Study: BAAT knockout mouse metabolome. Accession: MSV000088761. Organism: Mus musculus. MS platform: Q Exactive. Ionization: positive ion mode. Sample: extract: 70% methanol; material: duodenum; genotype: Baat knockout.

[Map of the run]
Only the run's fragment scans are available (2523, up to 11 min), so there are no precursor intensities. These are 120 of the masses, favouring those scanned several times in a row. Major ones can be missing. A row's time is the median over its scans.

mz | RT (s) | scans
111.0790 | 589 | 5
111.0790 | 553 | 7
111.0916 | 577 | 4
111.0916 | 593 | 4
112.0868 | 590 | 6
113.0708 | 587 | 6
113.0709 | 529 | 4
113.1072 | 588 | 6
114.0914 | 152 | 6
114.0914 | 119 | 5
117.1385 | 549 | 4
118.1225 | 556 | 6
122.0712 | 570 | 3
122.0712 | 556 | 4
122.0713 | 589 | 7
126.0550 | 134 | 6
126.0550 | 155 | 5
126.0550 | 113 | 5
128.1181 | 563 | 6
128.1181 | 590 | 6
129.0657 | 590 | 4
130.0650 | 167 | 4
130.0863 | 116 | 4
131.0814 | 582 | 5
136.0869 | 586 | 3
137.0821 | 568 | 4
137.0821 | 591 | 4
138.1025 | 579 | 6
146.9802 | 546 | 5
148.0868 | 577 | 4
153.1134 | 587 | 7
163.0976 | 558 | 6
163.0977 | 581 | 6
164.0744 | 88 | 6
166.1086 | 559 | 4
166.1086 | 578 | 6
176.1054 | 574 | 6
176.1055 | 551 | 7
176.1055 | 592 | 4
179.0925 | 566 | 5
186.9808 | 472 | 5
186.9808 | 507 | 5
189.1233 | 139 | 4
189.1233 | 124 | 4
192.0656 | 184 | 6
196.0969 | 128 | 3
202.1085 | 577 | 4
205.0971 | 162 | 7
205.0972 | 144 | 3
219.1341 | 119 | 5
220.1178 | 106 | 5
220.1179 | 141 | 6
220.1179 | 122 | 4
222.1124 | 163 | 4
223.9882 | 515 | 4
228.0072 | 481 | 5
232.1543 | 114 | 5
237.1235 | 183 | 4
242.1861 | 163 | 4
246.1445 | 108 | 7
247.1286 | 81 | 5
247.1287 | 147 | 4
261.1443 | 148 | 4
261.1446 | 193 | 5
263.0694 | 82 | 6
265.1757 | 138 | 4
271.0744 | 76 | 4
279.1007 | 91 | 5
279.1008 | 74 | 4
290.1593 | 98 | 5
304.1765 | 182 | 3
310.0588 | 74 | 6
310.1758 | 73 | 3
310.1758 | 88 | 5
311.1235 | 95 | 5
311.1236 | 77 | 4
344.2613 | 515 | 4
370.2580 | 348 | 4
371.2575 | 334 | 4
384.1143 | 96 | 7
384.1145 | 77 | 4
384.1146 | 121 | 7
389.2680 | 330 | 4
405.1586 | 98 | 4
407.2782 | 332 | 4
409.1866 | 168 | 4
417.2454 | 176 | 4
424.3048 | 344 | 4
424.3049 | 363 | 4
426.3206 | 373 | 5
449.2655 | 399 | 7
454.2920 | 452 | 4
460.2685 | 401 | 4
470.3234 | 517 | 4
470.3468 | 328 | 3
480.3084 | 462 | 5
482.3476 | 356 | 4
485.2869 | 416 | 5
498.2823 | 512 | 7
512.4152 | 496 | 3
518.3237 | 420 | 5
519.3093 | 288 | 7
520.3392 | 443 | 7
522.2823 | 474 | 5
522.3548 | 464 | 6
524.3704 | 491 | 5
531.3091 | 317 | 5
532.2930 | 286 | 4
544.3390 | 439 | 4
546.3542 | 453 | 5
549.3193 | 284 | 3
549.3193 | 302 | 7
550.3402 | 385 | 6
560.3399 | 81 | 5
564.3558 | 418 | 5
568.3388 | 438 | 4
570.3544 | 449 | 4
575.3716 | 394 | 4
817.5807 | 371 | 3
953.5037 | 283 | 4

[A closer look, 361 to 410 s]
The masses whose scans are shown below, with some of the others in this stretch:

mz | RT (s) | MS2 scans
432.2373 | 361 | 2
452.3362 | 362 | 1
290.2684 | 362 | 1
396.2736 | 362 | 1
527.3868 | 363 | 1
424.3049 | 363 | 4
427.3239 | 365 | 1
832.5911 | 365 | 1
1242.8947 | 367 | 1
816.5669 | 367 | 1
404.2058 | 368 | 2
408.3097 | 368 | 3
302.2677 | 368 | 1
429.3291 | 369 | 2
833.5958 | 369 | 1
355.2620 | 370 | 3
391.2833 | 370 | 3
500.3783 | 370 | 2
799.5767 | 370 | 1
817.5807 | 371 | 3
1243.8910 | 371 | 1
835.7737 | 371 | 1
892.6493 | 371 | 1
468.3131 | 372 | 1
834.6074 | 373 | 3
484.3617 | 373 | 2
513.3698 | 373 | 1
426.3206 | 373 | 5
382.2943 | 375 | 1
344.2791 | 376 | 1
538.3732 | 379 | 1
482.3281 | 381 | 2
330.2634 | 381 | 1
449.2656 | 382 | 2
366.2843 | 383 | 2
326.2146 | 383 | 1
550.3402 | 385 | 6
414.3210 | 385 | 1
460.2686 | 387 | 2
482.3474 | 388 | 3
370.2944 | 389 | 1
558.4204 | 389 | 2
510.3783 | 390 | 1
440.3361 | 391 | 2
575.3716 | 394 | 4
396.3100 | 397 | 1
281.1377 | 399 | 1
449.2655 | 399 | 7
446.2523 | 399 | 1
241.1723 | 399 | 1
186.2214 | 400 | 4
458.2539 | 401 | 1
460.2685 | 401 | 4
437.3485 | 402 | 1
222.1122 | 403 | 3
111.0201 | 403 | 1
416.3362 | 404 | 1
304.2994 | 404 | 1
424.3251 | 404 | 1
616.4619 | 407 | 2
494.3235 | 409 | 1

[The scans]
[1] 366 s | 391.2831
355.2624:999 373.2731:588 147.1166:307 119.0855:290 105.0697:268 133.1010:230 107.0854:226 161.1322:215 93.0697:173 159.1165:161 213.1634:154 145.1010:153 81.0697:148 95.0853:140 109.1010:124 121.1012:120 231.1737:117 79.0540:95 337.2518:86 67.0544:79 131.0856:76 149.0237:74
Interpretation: Composition C24H39O4+; not identified further.
Peak assignments: m/z 67.0544 C5H7+; m/z 79.0540 C6H7+; m/z 81.0697 C6H9+; m/z 93.0697 C7H9+; m/z 95.0853 C7H11+; m/z 105.0697 C8H9+; m/z 107.0854 C8H11+; m/z 109.1010 C8H13+; m/z 119.0855 C9H11+; m/z 121.1012 C9H13+; m/z 131.0856 C10H11+; m/z 133.1010 C10H13+; m/z 145.1010 C11H13+; m/z 147.1166 C11H15+; m/z 149.0237 C8H5O3+; m/z 159.1165 C12H15+; m/z 161.1322 C12H17+; m/z 213.1634 C16H21+; m/z 231.1737 C16H23O+; m/z 337.2518 C24H33O+ loss of 3 H2O; m/z 355.2624 C24H35O2+ loss of 2 H2O; m/z 373.2731 C24H37O3+ loss of H2O

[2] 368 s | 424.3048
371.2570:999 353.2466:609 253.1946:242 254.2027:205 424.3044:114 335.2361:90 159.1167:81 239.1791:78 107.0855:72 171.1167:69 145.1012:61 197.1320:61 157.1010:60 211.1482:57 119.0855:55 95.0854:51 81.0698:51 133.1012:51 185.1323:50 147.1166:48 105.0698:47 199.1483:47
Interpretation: Composition C24H42NO5+; not identified further.
Peak assignments: m/z 81.0698 C6H9+; m/z 95.0854 C7H11+; m/z 105.0698 C8H9+; m/z 107.0855 C8H11+; m/z 119.0855 C9H11+; m/z 133.1012 C10H13+; m/z 145.1012 C11H13+; m/z 147.1166 C11H15+; m/z 157.1010 C12H13+; m/z 159.1167 C12H15+; m/z 171.1167 C13H15+; m/z 185.1323 C14H17+; m/z 197.1320 C15H17+; m/z 199.1483 C15H19+; m/z 211.1482 C16H19+; m/z 335.2361 C24H31O+; m/z 353.2466 C24H33O2+; m/z 371.2570 C24H35O3+ loss of 2 H2O + NH3; m/z 424.3044 C24H42NO5+ (precursor)

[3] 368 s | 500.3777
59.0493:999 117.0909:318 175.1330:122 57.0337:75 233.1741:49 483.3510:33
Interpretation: Likely PPG (8), CC(O)COC(C)COC(C)COC(C)COC(C)COC(C)COC(C)COC(C)CO (C24H50O9, [M+NH4]+). Class: Organooxygen compounds.
Possible structures for C24H50O9 [M+NH4]+ (probability): PPG (8), CC(O)COC(C)COC(C)COC(C)COC(C)COC(C)COC(C)COC(C)CO, p=0.72; CC(O)COC(C)COC(C)COC(C)COCC(C)OCC(C)OCC(C)OCC(C)O, p=0.06; other, p=0.22
Peak assignments: m/z 57.0337 C3H5O+; m/z 59.0493 C3H7O+; m/z 117.0909 C6H13O2+; m/z 175.1330 C9H19O3+; m/z 233.1741 C12H25O4+

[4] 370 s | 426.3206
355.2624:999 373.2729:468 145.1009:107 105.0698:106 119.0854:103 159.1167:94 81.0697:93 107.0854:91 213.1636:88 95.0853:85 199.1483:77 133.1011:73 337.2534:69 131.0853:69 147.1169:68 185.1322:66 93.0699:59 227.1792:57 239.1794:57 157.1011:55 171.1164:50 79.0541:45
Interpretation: C24H40O5, seen as [M+NH4]+. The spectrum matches cholic acid, CC(CCC(=O)O)C1CCC2C3C(O)CC4CC(O)CCC4(C)C3CC(O)C12C (MSI level 2).
Peak assignments: m/z 79.0541 C6H7+; m/z 81.0697 C6H9+; m/z 93.0699 C7H9+; m/z 95.0853 C7H11+; m/z 105.0698 C8H9+; m/z 107.0854 C8H11+; m/z 119.0854 C9H11+; m/z 131.0853 C10H11+; m/z 133.1011 C10H13+; m/z 145.1009 C11H13+; m/z 147.1169 C11H15+; m/z 157.1011 C12H13+; m/z 159.1167 C12H15+; m/z 171.1164 C13H15+; m/z 185.1322 C14H17+; m/z 199.1483 C15H19+; m/z 213.1636 C16H21+; m/z 227.1792 C17H23+; m/z 337.2534 C24H33O+; m/z 355.2624 C24H35O2+; m/z 373.2729 C24H37O3+ loss of 2 H2O + NH3

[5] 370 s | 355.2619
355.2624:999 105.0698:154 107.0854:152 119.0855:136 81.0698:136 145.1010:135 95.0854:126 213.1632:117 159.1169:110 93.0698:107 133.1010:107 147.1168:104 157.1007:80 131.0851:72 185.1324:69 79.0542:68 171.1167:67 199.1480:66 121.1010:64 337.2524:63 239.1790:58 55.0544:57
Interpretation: Composition C24H35O2+; not identified further. Possibly formed in the source.
Peak assignments: m/z 55.0544 C4H7+; m/z 79.0542 C6H7+; m/z 81.0698 C6H9+; m/z 93.0698 C7H9+; m/z 95.0854 C7H11+; m/z 105.0698 C8H9+; m/z 107.0854 C8H11+; m/z 119.0855 C9H11+; m/z 121.1010 C9H13+; m/z 131.0851 C10H11+; m/z 133.1010 C10H13+; m/z 145.1010 C11H13+; m/z 147.1168 C11H15+; m/z 157.1007 C12H13+; m/z 159.1169 C12H15+; m/z 171.1167 C13H15+; m/z 185.1324 C14H17+; m/z 199.1480 C15H19+; m/z 213.1632 C16H21+; m/z 239.1790 C18H23+; m/z 337.2524 C24H33O+ loss of H2O; m/z 355.2624 C24H35O2+ (precursor)

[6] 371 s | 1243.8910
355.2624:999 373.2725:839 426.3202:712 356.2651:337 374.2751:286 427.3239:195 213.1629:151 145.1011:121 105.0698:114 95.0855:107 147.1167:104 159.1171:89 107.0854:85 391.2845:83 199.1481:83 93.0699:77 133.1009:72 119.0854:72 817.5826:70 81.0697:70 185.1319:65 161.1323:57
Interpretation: By mass alone: 161.1323 C12H17+, 159.1171 C12H15+, 147.1167 C11H15+, 145.1011 C11H13+, 133.1009 C10H13+, 119.0854 C9H11+, 107.0854 C8H11+, 105.0698 C8H9+, 95.0855 C7H11+, 93.0699 C7H9+, 81.0697 C6H9+. No confident formula. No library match.

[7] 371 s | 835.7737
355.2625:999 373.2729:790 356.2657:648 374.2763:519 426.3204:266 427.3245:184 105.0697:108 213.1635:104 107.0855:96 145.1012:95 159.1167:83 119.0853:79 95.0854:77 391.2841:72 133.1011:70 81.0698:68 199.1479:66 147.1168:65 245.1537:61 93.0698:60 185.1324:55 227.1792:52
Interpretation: By mass alone: 159.1167 C12H15+, 147.1168 C11H15+, 145.1012 C11H13+, 133.1011 C10H13+, 119.0853 C9H11+, 107.0855 C8H11+, 105.0697 C8H9+, 95.0854 C7H11+, 93.0698 C7H9+, 81.0698 C6H9+. No confident formula. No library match.

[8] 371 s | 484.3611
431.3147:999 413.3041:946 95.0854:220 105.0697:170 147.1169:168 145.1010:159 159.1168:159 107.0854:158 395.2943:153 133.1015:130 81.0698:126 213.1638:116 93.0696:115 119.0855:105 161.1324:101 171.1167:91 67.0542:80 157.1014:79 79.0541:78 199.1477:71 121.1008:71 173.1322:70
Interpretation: Composition C27H50NO6+; not identified further.
Peak assignments: m/z 67.0542 C5H7+; m/z 79.0541 C6H7+; m/z 81.0698 C6H9+; m/z 93.0696 C7H9+; m/z 95.0854 C7H11+; m/z 105.0697 C8H9+; m/z 107.0854 C8H11+; m/z 119.0855 C9H11+; m/z 121.1008 C9H13+; m/z 133.1015 C10H13+; m/z 145.1010 C11H13+; m/z 147.1169 C11H15+; m/z 157.1014 C12H13+; m/z 159.1168 C12H15+; m/z 161.1324 C12H17+; m/z 171.1167 C13H15+; m/z 173.1322 C13H17+; m/z 199.1477 C15H19+; m/z 213.1638 C16H21+; m/z 395.2943 C27H39O2+; m/z 413.3041 C27H41O3+; m/z 431.3147 C27H43O4+ loss of 2 H2O + NH3

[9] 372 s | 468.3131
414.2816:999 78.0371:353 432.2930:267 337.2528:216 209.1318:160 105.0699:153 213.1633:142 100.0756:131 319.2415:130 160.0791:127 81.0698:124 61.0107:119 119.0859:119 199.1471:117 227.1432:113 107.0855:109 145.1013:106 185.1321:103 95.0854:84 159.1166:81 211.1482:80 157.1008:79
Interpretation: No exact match. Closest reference: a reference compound, CC(CCC(=O)OCCN)C1CCC2C3C(O)CC4CC(O)CCC4(C)C3CC(O)C12C ([M+H]+ 452.3370), shifted by +15.9772 (+S -O). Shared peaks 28, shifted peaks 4. That gives C26H45NO4S ([M+H]+). The scaffold is a hypothesis.
Peak assignments: m/z 78.0371 C2H8NS+; m/z 95.0854 C7H11+; m/z 105.0699 C8H9+; m/z 107.0855 C8H11+; m/z 119.0859 C9H11+; m/z 157.1008 C12H13+; m/z 159.1166 C12H15+; m/z 160.0791 C7H14NOS+; m/z 185.1321 C14H17+; m/z 199.1471 C15H19+; m/z 209.1318 C16H17+; m/z 211.1482 C16H19+; m/z 213.1633 C16H21+; m/z 227.1432 C16H19O+; m/z 319.2415 C24H31+; m/z 337.2528 C24H33O+; m/z 414.2816 C26H40NOS+ loss of 3 H2O; m/z 432.2930 C26H42NO2S+ loss of 2 H2O

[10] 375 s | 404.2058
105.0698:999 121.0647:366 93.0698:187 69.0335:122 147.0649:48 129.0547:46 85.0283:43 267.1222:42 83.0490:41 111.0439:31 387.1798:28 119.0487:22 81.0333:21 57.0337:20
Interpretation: C22H30NO6+; most likely C22H26O6 as [M+NH4]+. No structure assigned.
Possible structures for C22H26O6 [M+NH4]+ (probability): Cc1ccc(C2OC3COC(c4ccc(C)cc4)OC3C(C(O)CO)O2)cc1, p=0.47; Cc1ccc(C2OCC(C(O)C(O)C3COC(c4ccc(C)cc4)O3)O2)cc1, p=0.09; Cc1ccccc1C1OC2COC(c3ccccc3C)OC2C(C(O)CO)O1, p=0.04; Cc1ccc(C2OCC(C3OC(c4ccc(C)cc4)OC3C(O)CO)O2)cc1, p=0.03; other, p=0.37
Peak assignments: m/z 69.0335 C4H5O+; m/z 83.0490 C5H7O+; m/z 85.0283 C4H5O2+; m/z 93.0698 C7H9+; m/z 105.0698 C8H9+; m/z 121.0647 C8H9O+; m/z 129.0547 C6H9O3+; m/z 147.0649 C6H11O4+; m/z 267.1222 C14H19O5+

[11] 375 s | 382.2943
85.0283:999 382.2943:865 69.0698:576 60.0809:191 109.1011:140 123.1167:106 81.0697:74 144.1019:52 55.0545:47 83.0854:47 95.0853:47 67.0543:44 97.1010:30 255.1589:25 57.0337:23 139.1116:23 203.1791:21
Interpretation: Level 3: related to CAR 18:2, with -C3H6 (-42.0470 Da). (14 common, 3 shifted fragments) Formula C22H39NO4, [M+H]+. Likely change: C3H6 fewer (shorter chain). The formula is firmer than the structure.
Peak assignments: m/z 55.0545 C4H7+; m/z 57.0337 C3H5O+; m/z 60.0809 C3H10N+; m/z 67.0543 C5H7+; m/z 69.0698 C5H9+; m/z 81.0697 C6H9+; m/z 83.0854 C6H11+; m/z 85.0283 C4H5O2+; m/z 95.0853 C7H11+; m/z 97.1010 C7H13+; m/z 109.1011 C8H13+; m/z 123.1167 C9H15+; m/z 144.1019 C7H14NO2+; m/z 203.1791 C15H23+; m/z 382.2943 C22H40NO4+ (precursor)

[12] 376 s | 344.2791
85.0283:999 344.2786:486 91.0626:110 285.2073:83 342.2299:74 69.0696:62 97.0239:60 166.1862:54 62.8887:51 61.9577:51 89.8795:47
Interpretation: Composition C19H38NO4+; not identified further. Class: Fatty Acyls.
Peak assignments: m/z 69.0696 C5H9+; m/z 85.0283 C4H5O2+; m/z 344.2786 C19H38NO4+ (precursor)

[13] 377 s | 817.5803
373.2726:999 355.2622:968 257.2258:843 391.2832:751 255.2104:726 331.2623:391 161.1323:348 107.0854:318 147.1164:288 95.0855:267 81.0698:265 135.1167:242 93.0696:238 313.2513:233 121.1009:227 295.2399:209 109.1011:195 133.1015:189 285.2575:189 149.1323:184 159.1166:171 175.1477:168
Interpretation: Comes out with scan 4, and together they fit one molecule, C24H40O5, as [M+NH4]+ there and [2M+H]+ here. So this ion is probably C48H81O10+.
Peak assignments: m/z 81.0698 C6H9+; m/z 93.0696 C7H9+; m/z 95.0855 C7H11+; m/z 107.0854 C8H11+; m/z 109.1011 C8H13+; m/z 121.1009 C9H13+; m/z 133.1015 C10H13+; m/z 135.1167 C10H15+; m/z 147.1164 C11H15+; m/z 149.1323 C11H17+; m/z 159.1166 C12H15+; m/z 161.1323 C12H17+; m/z 175.1477 C13H19+; m/z 255.2104 C19H27+; m/z 257.2258 C19H29+; m/z 285.2575 C21H33+; m/z 313.2513 C22H33O+; m/z 331.2623 C22H35O2+; m/z 355.2622 C24H35O2+; m/z 373.2726 C24H37O3+; m/z 391.2832 C24H39O4+

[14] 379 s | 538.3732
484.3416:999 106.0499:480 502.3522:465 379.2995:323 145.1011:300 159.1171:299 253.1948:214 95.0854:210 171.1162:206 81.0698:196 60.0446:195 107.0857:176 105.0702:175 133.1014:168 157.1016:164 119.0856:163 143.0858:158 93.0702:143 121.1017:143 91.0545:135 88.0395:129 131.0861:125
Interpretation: C30H52NO7+; most likely C30H51NO7 as [M+H]+. No structure assigned.
Possible structures for C30H51NO7 [M+H]+ (probability): CC(CCCC(C)C1CCC2C3C(O)CC4CC(O)CCC4(C)C3CC(O)C12C)C(=O)NC(CO)C(=O)O (in silico), p=0.15; other, p=0.85
Peak assignments: m/z 60.0446 C2H6NO+; m/z 81.0698 C6H9+; m/z 88.0395 C3H6NO2+; m/z 91.0545 C7H7+; m/z 93.0702 C7H9+; m/z 95.0854 C7H11+; m/z 105.0702 C8H9+; m/z 106.0499 C3H8NO3+; m/z 107.0857 C8H11+; m/z 119.0856 C9H11+; m/z 121.1017 C9H13+; m/z 131.0861 C10H11+; m/z 133.1014 C10H13+; m/z 143.0858 C11H11+; m/z 145.1011 C11H13+; m/z 157.1016 C12H13+; m/z 159.1171 C12H15+; m/z 171.1162 C13H15+; m/z 253.1948 C19H25+; m/z 379.2995 C27H39O+; m/z 484.3416 C30H46NO4+ loss of 3 H2O; m/z 502.3522 C30H48NO5+ loss of 2 H2O

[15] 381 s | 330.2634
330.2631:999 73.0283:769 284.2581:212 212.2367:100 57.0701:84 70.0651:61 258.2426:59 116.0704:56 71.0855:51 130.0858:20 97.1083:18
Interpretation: Composition C18H36NO4+; not identified further. Class: Carboxylic acids and derivatives.
Peak assignments: m/z 57.0701 C4H9+; m/z 70.0651 C4H8N+; m/z 71.0855 C5H11+; m/z 73.0283 C3H5O2+; m/z 116.0704 C5H10NO2+; m/z 212.2367 C14H30N+; m/z 258.2426 C15H32NO2+ loss of C3H4O2; m/z 284.2581 C17H34NO2+ loss of CH2O2; m/z 330.2631 C18H36NO4+ (precursor)

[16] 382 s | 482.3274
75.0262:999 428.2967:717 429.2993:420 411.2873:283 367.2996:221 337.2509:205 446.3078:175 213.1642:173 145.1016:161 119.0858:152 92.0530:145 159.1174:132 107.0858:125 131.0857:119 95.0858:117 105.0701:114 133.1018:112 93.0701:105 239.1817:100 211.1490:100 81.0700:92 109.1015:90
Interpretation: Composition C27H48NO4S+; not identified further.
Peak assignments: m/z 75.0262 C3H7S+; m/z 81.0700 C6H9+; m/z 92.0530 C3H10NS+; m/z 93.0701 C7H9+; m/z 95.0858 C7H11+; m/z 105.0701 C8H9+; m/z 107.0858 C8H11+; m/z 109.1015 C8H13+; m/z 119.0858 C9H11+; m/z 131.0857 C10H11+; m/z 133.1018 C10H13+; m/z 145.1016 C11H13+; m/z 159.1174 C12H15+; m/z 213.1642 C16H21+; m/z 239.1817 C15H27S+; m/z 337.2509 C24H33O+; m/z 367.2996 C26H39O+; m/z 428.2967 C27H42NOS+ loss of 3 H2O; m/z 446.3078 C27H44NO2S+ loss of 2 H2O

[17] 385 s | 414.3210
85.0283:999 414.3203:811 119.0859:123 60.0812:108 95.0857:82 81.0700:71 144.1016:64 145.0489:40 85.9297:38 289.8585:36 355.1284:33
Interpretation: Lipid: CAR 16:1;O (C23H43NO5, [M+H]+).
Peak assignments: m/z 60.0812 C3H10N+; m/z 81.0700 C6H9+; m/z 85.0283 C4H5O2+; m/z 95.0857 C7H11+; m/z 119.0859 C9H11+; m/z 144.1016 C7H14NO2+; m/z 414.3203 C23H44NO5+ (precursor)

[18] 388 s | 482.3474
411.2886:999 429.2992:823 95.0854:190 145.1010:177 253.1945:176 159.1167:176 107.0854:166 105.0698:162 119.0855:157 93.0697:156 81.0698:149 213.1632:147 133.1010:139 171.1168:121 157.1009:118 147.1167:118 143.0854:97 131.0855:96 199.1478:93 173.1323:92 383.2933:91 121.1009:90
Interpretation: Level 3: related to the [M+NH4]+ ion of a known compound, CCC1C(O)C2C(CC(O)C3(C)C(C(C)CC(C)C(=O)O)CCC23)C2(C)CCC(O)CC12, with +O -H2 (+13.9793 Da). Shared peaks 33, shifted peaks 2. Formula C27H44O6, [M+NH4]+. Suggests CH2 oxidized to a carbonyl. Treat the relationship as a lead only.
Peak assignments: m/z 81.0698 C6H9+; m/z 93.0697 C7H9+; m/z 95.0854 C7H11+; m/z 105.0698 C8H9+; m/z 107.0854 C8H11+; m/z 119.0855 C9H11+; m/z 121.1009 C9H13+; m/z 131.0855 C10H11+; m/z 133.1010 C10H13+; m/z 143.0854 C11H11+; m/z 145.1010 C11H13+; m/z 147.1167 C11H15+; m/z 157.1009 C12H13+; m/z 159.1167 C12H15+; m/z 171.1168 C13H15+; m/z 173.1323 C13H17+; m/z 199.1478 C15H19+; m/z 213.1632 C16H21+; m/z 253.1945 C19H25+; m/z 411.2886 C27H39O3+; m/z 429.2992 C27H41O4+ loss of 2 H2O + NH3

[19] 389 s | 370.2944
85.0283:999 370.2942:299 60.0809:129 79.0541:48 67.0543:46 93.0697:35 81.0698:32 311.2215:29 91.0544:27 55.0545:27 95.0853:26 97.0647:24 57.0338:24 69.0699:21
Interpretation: Lipid: CAR 14:1 (C21H39NO4, [M+H]+).
Peak assignments: m/z 60.0809 C3H10N+; m/z 67.0543 C5H7+; m/z 79.0541 C6H7+; m/z 85.0283 C4H5O2+; m/z 370.2942 C21H40NO4+ (precursor)

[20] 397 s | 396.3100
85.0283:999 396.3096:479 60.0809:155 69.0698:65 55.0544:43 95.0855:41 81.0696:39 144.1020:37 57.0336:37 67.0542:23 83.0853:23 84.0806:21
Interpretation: Composition C23H42NO4+; not identified further. Class: Fatty Acyls.
Peak assignments: m/z 55.0544 C4H7+; m/z 60.0809 C3H10N+; m/z 69.0698 C5H9+; m/z 85.0283 C4H5O2+; m/z 95.0855 C7H11+; m/z 396.3096 C23H42NO4+ (precursor)

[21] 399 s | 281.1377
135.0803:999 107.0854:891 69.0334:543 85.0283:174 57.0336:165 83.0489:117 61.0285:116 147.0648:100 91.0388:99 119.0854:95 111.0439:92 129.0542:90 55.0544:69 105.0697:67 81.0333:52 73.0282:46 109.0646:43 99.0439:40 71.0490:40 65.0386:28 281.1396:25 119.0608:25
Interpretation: Composition C15H21O5+; not identified further.
Possible structures for C15H22O6 [M+H-H2O]+ (probability): Cc1ccc(C2OC(CO)C(O)C(C(O)CO)O2)cc1C, p=0.27; Cc1ccc(C2OCC(O)C(C(O)C(O)CO)O2)cc1C, p=0.09; Cc1ccc(C2OCC(O)C(C(O)C(O)CO)O2)c(C)c1, p=0.07; other, p=0.57
Peak assignments: m/z 55.0544 C4H7+; m/z 57.0336 C3H5O+; m/z 61.0285 C2H5O2+; m/z 69.0334 C4H5O+; m/z 73.0282 C3H5O2+; m/z 81.0333 C5H5O+; m/z 83.0489 C5H7O+; m/z 85.0283 C4H5O2+; m/z 91.0388 C3H7O3+; m/z 99.0439 C5H7O2+; m/z 105.0697 C8H9+; m/z 107.0854 C8H11+; m/z 109.0646 C7H9O+; m/z 111.0439 C6H7O2+; m/z 119.0854 C9H11+; m/z 129.0542 C6H9O3+; m/z 135.0803 C9H11O+; m/z 147.0648 C6H11O4+; m/z 281.1396 C15H21O5+ (precursor)

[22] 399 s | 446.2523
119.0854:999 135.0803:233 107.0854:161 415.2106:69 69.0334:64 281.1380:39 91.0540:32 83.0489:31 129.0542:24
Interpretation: C25H36NO6+; most likely C25H32O6 as [M+NH4]+. No structure assigned.
Possible structures for C25H32O6 [M+NH4]+ (probability): Cc1ccc(C2OC(C(O)CO)C3OC(c4ccc(C)c(C)c4)OC(C)C3O2)cc1C, p=0.13; Cc1ccc(C2OC3COC(c4ccc(C(C)C)cc4)OC3C(C(O)CO)O2)cc1C, p=0.09; Cc1ccc(C2OCC3OC(c4ccc(C(C)C)cc4)OC(C(O)CO)C3O2)cc1C, p=0.05; other, p=0.73
Peak assignments: m/z 69.0334 C4H5O+; m/z 107.0854 C8H11+; m/z 119.0854 C9H11+; m/z 135.0803 C9H11O+; m/z 415.2106 C24H31O6+ loss of CH5N

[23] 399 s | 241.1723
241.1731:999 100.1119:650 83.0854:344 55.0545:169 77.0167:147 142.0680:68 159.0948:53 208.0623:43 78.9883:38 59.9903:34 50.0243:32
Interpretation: [M+H]+ of N,N'-Dicyclohexylthiourea (C13H24N2S); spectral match. S=C(NC1CCCCC1)NC1CCCCC1.
Peak assignments: m/z 55.0545 C4H7+; m/z 59.9903 CH2NS+; m/z 83.0854 C6H11+; m/z 100.1119 C6H14N+; m/z 142.0680 C7H12NS+ loss of C6H13N; m/z 159.0948 C7H15N2S+ loss of C6H10; m/z 241.1731 C13H25N2S+ (precursor)

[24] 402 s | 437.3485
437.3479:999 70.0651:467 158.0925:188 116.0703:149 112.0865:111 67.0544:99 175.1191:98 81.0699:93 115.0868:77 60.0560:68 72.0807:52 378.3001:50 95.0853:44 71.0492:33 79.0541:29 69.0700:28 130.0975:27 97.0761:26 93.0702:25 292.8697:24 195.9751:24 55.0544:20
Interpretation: C24H45N4O3+; most likely C24H44N4O3 as [M+H]+. No structure assigned.
Peak assignments: m/z 55.0544 C4H7+; m/z 67.0544 C5H7+; m/z 69.0700 C5H9+; m/z 70.0651 C4H8N+; m/z 71.0492 C4H7O+; m/z 72.0807 C4H10N+; m/z 79.0541 C6H7+; m/z 81.0699 C6H9+; m/z 93.0702 C7H9+; m/z 95.0853 C7H11+; m/z 97.0761 C5H9N2+; m/z 112.0865 C5H10N3+; m/z 115.0868 C5H11N2O+; m/z 116.0703 C5H10NO2+; m/z 130.0975 C5H12N3O+; m/z 158.0925 C6H12N3O2+; m/z 175.1191 C6H15N4O2+; m/z 378.3001 C23H40NO3+ loss of CH5N3; m/z 437.3479 C24H45N4O3+ (precursor)

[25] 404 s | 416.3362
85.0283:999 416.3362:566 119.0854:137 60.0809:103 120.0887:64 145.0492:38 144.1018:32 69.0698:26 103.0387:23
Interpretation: Fragments are those of a acylcarnitine. Mass fits CAR 16:0;O, C23H45NO5, as [M+H]+.
Peak assignments: m/z 60.0809 C3H10N+; m/z 85.0283 C4H5O2+; m/z 119.0854 C9H11+; m/z 416.3362 C23H46NO5+ (precursor)

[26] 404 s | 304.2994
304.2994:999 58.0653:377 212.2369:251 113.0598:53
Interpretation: Benzododecinium, CCCCCCCCCCCC[N+](C)(C)Cc1ccccc1 or a close isomer (C21H38N, [M]+).
Peak assignments: m/z 58.0653 C3H8N+; m/z 212.2369 C14H30N+ loss of C7H8; m/z 304.2994 C21H38N+ (precursor)

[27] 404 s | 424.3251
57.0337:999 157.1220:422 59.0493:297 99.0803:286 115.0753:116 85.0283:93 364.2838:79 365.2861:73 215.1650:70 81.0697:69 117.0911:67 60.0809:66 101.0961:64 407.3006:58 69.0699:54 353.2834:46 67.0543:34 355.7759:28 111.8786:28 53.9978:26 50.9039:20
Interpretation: Tentatively C=CCOCC(C)OCC(C)OCC(C)OCC(C)OCC(C)OCC(C)O (C21H42O7, [M+NH4]+).
Possible structures for C21H42O7 [M+NH4]+ (probability): C=CCOCC(C)OCC(C)OCC(C)OCC(C)OCC(C)OCC(C)O, p=0.59; C=CCOC(C)COC(C)COC(C)COC(C)COC(C)COC(C)CO (in silico), p=0.03; other, p=0.38
Peak assignments: m/z 57.0337 C3H5O+; m/z 59.0493 C3H7O+; m/z 69.0699 C5H9+; m/z 81.0697 C6H9+; m/z 85.0283 C4H5O2+; m/z 99.0803 C6H11O+; m/z 101.0961 C6H13O+; m/z 115.0753 C6H11O2+; m/z 117.0911 C6H13O2+; m/z 157.1220 C9H17O2+; m/z 407.3006 C21H43O7+ loss of NH3

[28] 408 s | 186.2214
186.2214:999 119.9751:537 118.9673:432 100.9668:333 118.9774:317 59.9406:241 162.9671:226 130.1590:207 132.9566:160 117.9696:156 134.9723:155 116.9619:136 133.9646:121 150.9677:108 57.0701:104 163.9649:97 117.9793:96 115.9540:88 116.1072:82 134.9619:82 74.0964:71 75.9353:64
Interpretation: Composition C12H28N+; not identified further. Some main peaks are unassigned, so the spectrum may be mixed.

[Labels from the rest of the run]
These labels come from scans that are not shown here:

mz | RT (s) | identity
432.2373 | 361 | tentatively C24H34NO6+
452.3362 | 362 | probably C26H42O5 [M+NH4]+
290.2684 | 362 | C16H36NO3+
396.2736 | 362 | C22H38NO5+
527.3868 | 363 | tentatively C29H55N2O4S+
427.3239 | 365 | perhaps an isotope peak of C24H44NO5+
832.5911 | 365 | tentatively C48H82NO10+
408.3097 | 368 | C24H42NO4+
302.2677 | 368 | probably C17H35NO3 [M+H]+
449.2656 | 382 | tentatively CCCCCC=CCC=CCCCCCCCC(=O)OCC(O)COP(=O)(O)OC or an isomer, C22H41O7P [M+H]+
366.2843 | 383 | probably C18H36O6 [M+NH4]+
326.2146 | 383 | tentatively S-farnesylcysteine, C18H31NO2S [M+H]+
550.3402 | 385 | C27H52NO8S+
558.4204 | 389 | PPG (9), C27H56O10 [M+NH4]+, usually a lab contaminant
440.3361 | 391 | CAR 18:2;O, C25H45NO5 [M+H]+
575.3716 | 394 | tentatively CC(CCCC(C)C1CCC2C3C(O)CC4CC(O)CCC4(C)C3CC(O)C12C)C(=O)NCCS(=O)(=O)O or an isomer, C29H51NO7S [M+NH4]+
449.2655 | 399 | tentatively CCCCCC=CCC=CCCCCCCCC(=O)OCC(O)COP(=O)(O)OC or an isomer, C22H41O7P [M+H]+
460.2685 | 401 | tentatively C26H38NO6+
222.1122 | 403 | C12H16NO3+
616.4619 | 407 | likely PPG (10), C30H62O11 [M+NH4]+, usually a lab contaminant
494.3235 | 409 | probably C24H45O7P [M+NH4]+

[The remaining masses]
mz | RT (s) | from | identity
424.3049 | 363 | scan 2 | C24H42NO5+
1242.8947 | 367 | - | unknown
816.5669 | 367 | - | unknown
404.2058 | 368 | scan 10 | probably C22H26O6 [M+NH4]+
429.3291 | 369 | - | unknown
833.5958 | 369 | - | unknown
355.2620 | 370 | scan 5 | C24H35O2+
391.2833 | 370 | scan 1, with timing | probably [M+H-H2O]+ of the molecule that gives 426.3206 (putatively cholic acid)
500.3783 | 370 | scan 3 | likely PPG (8), C24H50O9 [M+NH4]+, usually a lab contaminant
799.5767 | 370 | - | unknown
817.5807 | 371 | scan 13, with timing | probably [2M+H]+ of the molecule that gives 426.3206 (putatively cholic acid)
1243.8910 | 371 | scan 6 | unknown
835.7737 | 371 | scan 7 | unknown
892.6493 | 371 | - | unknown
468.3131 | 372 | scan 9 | probably C26H45NO4S [M+H]+
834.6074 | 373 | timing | probably [2M+NH4]+ of the molecule that gives 426.3206 (putatively cholic acid)
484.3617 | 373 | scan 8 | C27H50NO6+
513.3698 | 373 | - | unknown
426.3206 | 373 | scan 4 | putatively cholic acid, C24H40O5 [M+NH4]+
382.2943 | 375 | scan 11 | probably C22H39NO4 [M+H]+
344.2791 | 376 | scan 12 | C19H38NO4+
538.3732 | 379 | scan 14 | probably C30H51NO7 [M+H]+
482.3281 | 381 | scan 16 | C27H48NO4S+
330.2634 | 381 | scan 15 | C18H36NO4+
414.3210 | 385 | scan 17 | CAR 16:1;O, C23H43NO5 [M+H]+
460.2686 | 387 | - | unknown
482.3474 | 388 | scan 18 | probably C27H44O6 [M+NH4]+
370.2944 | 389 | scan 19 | CAR 14:1, C21H39NO4 [M+H]+
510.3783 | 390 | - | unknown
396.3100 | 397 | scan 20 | C23H42NO4+
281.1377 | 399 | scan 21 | C15H21O5+
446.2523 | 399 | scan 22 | probably C25H32O6 [M+NH4]+
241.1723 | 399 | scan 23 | putatively N,N'-Dicyclohexylthiourea, C13H24N2S [M+H]+, usually a lab contaminant
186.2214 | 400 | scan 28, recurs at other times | probably C12H28N+ (the spectrum may be mixed) (perhaps background, or a peak's tail)
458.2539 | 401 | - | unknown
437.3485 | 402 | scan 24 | probably C24H44N4O3 [M+H]+
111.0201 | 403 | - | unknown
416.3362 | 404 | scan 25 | CAR 16:0;O, C23H45NO5 [M+H]+
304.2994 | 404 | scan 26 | Benzododecinium or an isomer, C21H38N [M]+, usually a lab contaminant
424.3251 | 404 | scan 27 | tentatively C=CCOCC(C)OCC(C)OCC(C)OCC(C)OCC(C)OCC(C)O, C21H42O7 [M+NH4]+, usually a lab contaminant

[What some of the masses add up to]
- At 373 s, 4 masses probably come from one molecule, putatively cholic acid (C24H40O5): 426.3206 [M+NH4]+, 391.2833 [M+H-H2O]+, 817.5807 [2M+H]+ and 834.6074 [2M+NH4]+.